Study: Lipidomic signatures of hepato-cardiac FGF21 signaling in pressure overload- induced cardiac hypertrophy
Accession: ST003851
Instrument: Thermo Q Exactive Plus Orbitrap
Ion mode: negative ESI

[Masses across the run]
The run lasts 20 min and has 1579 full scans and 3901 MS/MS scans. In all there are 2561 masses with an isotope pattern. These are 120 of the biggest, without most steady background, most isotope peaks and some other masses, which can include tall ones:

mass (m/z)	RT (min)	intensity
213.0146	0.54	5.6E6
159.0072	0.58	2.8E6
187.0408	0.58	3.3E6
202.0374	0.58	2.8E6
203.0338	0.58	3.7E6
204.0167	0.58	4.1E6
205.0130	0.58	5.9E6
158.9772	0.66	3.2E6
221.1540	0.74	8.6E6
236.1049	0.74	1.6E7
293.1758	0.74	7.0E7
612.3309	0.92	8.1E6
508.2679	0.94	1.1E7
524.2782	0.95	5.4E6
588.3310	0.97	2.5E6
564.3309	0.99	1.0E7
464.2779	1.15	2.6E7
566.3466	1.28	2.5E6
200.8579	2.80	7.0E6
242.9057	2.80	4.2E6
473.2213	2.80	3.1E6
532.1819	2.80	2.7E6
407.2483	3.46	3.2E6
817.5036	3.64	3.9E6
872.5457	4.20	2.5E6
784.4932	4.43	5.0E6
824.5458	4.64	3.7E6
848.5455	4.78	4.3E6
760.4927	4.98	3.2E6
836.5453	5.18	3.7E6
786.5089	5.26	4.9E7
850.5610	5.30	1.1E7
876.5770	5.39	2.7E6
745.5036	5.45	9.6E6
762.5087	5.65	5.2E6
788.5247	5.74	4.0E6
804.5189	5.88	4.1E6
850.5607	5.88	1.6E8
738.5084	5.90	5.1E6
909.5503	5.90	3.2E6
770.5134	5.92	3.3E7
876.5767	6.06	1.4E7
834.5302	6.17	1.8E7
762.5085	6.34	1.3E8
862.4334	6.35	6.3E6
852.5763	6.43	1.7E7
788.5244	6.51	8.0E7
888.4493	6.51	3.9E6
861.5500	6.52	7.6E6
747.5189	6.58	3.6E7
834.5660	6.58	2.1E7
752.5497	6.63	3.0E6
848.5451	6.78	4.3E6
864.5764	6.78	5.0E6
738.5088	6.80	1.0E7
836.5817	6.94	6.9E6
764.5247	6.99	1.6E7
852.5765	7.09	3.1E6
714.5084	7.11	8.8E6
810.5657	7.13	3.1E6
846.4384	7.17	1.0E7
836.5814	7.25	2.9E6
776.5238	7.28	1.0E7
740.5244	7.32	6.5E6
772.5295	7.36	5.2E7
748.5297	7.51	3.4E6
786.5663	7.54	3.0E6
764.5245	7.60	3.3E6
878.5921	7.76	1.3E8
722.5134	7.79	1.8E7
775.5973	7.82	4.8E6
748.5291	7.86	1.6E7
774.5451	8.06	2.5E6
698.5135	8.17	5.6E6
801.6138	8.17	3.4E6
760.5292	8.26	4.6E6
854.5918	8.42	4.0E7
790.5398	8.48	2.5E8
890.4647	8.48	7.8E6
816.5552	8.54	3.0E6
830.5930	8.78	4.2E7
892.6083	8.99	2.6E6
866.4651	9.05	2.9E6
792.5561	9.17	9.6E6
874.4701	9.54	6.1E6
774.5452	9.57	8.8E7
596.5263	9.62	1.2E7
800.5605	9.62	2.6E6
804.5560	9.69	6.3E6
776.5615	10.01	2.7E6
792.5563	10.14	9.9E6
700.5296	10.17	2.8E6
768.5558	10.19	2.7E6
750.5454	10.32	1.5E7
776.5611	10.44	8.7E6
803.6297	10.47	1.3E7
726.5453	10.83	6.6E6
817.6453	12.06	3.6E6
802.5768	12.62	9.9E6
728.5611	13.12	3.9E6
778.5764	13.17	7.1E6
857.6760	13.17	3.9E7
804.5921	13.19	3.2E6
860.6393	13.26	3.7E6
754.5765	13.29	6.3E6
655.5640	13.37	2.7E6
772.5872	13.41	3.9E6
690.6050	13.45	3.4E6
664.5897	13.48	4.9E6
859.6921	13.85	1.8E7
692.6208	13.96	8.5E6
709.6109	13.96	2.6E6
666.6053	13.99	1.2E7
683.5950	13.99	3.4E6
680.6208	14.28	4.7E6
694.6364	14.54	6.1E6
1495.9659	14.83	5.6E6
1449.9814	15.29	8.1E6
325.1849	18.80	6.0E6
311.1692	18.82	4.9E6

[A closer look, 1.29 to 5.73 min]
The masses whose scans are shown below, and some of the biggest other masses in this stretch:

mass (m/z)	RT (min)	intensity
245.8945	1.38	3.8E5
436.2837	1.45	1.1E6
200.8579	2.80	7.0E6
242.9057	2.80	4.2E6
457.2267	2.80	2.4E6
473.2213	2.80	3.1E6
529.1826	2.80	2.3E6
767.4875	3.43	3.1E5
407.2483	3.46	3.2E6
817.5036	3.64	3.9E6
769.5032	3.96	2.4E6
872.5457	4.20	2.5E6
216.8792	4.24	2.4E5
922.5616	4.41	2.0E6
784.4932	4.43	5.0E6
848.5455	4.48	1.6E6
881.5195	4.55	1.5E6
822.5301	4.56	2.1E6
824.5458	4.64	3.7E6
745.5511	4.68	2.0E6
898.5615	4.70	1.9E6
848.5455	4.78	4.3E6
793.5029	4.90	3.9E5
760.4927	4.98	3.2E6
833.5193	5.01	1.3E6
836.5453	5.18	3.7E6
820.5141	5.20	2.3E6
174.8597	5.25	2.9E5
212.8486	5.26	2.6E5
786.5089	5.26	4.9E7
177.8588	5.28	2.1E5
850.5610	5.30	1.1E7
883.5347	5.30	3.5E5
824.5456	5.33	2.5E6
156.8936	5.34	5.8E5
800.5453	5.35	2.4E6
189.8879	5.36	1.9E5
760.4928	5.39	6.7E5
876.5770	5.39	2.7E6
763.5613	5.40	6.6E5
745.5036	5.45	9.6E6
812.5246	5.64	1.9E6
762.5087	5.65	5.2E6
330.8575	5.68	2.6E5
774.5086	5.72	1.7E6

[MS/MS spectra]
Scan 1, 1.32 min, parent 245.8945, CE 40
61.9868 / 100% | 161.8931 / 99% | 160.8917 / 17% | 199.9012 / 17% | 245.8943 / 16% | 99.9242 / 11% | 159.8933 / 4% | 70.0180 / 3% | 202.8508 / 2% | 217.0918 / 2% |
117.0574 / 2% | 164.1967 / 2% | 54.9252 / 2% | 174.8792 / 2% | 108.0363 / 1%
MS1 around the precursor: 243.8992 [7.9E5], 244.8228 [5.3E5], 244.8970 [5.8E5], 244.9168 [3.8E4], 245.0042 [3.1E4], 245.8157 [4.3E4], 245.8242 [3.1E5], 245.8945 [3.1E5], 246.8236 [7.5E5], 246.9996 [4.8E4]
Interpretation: Reads as inorganic or metal-containing ion. Estimated probability 0.80. The spectrum may be mixed.

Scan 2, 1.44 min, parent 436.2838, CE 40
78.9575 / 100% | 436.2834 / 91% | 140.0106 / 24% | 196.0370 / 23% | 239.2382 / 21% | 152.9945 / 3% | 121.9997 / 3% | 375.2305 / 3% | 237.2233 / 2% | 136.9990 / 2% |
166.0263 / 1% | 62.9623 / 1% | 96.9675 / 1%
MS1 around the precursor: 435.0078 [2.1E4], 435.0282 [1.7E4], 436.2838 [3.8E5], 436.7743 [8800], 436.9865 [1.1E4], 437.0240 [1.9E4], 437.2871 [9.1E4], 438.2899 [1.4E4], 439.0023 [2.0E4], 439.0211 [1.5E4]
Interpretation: Composition C21H43NO6P-; not identified further.

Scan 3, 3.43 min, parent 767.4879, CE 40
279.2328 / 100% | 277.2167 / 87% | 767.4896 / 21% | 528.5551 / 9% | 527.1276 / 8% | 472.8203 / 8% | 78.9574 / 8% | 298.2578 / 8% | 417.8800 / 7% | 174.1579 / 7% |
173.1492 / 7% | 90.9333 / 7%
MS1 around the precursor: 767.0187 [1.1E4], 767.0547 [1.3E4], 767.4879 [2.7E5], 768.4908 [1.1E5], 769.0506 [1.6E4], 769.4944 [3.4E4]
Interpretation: Likely formula C42H73O10P ([M-H]-, ion C42H72O10P-). This scan alone may not settle the call. Estimated probability 0.86.
Peak assignments: 277.2167 = C18H29O2- | 279.2328 = C18H31O2- | 767.4896 = C42H72O10P- (precursor)

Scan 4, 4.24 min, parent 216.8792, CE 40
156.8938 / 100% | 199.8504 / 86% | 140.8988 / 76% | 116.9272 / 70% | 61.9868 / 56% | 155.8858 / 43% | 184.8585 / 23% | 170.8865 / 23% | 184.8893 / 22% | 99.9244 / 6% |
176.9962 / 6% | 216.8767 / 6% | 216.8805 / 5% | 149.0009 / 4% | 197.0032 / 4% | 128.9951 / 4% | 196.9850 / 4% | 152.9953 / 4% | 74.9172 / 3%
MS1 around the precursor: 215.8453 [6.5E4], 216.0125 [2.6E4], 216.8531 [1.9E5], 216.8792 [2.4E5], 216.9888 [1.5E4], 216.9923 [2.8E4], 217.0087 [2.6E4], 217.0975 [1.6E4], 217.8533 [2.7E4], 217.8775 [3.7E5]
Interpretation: Reads as inorganic or metal-containing ion. Estimated probability 0.80. The spectrum may be mixed.

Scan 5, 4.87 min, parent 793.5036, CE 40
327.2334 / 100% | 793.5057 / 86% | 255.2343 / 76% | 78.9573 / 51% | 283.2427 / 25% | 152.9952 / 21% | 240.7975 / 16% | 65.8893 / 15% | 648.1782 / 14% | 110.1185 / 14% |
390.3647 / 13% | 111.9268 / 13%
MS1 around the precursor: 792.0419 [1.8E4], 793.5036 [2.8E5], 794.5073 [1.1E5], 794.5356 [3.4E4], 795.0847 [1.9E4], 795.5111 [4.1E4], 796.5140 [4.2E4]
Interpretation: Composition C44H74O10P-; not identified further. This scan alone may not settle the call.

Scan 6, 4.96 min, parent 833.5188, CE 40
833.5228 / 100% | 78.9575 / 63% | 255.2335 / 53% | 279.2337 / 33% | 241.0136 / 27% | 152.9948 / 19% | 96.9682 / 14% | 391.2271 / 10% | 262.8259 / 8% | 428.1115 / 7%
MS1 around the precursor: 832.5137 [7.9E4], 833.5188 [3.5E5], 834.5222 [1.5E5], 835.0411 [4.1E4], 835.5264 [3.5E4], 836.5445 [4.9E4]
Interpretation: Composition C43H78O13P-; not identified further.

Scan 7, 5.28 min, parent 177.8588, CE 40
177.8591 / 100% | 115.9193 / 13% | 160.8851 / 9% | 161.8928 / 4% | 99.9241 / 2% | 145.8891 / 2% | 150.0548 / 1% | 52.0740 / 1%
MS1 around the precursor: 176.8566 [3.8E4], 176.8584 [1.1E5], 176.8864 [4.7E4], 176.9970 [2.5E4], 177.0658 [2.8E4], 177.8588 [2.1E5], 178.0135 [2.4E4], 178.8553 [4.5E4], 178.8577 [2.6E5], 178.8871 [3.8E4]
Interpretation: Reads as inorganic or metal-containing ion. Estimated probability 0.80.

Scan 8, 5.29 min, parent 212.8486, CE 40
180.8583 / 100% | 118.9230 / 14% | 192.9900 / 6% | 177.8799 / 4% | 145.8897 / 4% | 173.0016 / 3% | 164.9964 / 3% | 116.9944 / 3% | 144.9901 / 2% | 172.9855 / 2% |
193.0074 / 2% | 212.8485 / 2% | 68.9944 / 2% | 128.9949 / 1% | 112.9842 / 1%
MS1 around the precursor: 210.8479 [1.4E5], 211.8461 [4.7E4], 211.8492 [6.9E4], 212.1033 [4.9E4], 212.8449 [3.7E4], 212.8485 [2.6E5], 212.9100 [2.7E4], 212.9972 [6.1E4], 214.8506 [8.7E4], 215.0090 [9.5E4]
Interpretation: Reads as inorganic or metal-containing ion. Estimated probability 0.80.

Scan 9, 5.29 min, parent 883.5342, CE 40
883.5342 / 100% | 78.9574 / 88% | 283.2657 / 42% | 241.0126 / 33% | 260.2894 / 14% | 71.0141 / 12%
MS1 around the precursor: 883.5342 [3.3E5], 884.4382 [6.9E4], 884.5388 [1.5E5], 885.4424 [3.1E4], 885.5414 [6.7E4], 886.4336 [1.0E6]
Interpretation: Ion formula probably C47H80O13P-.

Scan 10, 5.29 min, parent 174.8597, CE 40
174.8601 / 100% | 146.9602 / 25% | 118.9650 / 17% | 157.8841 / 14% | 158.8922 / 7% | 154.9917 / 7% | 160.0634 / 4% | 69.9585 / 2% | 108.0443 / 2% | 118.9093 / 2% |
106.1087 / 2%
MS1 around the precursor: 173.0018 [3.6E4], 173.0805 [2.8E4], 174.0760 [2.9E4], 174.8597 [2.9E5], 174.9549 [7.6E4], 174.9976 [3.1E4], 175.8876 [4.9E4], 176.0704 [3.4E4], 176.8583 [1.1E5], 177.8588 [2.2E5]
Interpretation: Reads as inorganic or metal-containing ion. Estimated probability 0.80.

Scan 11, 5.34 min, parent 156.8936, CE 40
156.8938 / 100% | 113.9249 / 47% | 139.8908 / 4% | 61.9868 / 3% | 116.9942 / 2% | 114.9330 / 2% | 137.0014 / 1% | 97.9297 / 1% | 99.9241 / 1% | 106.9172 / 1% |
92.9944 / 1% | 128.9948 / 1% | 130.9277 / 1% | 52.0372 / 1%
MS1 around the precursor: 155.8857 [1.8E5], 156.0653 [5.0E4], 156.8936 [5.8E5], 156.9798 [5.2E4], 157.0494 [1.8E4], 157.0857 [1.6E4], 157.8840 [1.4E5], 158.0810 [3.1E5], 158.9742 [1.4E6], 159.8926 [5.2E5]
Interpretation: Reads as inorganic or metal-containing ion. Estimated probability 0.80.

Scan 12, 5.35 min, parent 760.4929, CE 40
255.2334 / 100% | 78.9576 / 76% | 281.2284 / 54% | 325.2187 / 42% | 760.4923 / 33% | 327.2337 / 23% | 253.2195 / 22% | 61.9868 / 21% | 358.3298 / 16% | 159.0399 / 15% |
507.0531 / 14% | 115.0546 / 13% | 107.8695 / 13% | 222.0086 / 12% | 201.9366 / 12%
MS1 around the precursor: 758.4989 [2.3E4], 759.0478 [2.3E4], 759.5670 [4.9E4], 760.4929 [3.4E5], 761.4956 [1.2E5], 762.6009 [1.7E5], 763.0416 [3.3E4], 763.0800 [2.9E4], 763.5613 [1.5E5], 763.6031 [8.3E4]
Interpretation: Composition C43H71NO8P-; not identified further. This scan alone may not settle the call.

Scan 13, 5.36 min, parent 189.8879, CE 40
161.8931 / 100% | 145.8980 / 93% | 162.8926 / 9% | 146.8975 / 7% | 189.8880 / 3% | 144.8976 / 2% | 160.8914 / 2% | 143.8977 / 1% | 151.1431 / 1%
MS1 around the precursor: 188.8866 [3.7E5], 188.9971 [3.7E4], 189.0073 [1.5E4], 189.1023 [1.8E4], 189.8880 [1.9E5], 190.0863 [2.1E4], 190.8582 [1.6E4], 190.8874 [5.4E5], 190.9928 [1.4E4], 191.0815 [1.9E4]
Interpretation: Reads as inorganic or metal-containing ion. Estimated probability 0.80.

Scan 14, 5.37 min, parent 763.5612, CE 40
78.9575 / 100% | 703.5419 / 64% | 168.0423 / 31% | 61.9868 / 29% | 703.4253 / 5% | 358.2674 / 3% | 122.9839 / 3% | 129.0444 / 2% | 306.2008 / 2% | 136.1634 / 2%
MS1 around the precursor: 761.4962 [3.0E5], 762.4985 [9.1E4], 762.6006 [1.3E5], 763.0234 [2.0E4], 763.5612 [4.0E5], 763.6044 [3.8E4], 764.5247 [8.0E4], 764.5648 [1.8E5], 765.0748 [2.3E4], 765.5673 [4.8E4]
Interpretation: Ion formula probably C40H80N2O9P-. Some main peaks are unassigned, so the spectrum may be mixed.

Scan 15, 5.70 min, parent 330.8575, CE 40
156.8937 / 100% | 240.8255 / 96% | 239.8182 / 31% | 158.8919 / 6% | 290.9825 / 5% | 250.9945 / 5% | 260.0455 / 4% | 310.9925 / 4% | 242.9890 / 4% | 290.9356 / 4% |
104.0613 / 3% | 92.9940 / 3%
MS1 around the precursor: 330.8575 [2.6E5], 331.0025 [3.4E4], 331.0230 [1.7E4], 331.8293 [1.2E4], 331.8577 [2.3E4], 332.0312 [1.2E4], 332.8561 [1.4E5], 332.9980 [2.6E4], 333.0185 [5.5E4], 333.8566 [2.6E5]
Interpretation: Reads as inorganic or metal-containing ion. Estimated probability 0.80.

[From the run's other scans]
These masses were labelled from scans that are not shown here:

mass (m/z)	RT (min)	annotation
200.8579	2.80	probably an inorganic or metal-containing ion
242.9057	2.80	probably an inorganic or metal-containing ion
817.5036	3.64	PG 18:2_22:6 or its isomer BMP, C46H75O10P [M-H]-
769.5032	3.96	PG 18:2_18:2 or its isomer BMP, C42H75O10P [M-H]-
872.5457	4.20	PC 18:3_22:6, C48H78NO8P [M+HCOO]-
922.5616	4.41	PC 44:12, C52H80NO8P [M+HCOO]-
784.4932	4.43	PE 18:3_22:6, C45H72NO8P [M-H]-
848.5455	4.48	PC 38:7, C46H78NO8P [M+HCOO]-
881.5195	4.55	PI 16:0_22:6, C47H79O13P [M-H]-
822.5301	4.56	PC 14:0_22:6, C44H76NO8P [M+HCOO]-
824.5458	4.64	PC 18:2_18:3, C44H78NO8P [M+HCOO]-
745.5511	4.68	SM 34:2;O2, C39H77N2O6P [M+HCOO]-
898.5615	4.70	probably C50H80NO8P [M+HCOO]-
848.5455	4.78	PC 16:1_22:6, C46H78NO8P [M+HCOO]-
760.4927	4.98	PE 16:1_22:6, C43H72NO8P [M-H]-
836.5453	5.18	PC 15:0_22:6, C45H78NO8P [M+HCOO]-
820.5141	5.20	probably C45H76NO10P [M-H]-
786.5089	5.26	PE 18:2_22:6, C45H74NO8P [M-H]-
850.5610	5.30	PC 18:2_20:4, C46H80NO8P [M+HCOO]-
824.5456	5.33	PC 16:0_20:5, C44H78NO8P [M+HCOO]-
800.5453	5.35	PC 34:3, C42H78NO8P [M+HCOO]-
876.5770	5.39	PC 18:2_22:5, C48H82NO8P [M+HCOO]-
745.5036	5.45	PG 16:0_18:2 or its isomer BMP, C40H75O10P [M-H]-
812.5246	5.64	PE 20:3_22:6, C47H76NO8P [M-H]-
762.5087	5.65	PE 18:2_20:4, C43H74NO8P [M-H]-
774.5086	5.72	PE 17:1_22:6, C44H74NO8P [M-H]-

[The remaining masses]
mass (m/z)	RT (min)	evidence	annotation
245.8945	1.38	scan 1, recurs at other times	probably an inorganic or metal-containing ion (perhaps background, or a peak's tail)
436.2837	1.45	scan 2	probably C21H43NO6P-
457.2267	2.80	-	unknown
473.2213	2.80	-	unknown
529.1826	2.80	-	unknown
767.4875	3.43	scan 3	probably C42H73O10P [M-H]-
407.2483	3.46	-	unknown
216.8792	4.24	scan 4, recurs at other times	probably an inorganic or metal-containing ion (perhaps background, or a peak's tail)
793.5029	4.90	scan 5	probably C44H74O10P-
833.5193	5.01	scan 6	probably C43H78O13P-
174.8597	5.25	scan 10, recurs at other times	probably an inorganic or metal-containing ion (perhaps background, or a peak's tail)
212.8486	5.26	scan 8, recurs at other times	probably an inorganic or metal-containing ion (perhaps background, or a peak's tail)
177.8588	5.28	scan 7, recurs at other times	probably an inorganic or metal-containing ion (perhaps background, or a peak's tail)
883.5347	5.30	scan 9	tentatively C47H80O13P-
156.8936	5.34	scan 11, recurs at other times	probably an inorganic or metal-containing ion (perhaps background, or a peak's tail)
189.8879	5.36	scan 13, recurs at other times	probably an inorganic or metal-containing ion (perhaps background, or a peak's tail)
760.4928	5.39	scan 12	probably C43H71NO8P-
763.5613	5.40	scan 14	tentatively C40H80N2O9P- (the spectrum may be mixed)
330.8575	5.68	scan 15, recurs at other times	probably an inorganic or metal-containing ion (perhaps background, or a peak's tail)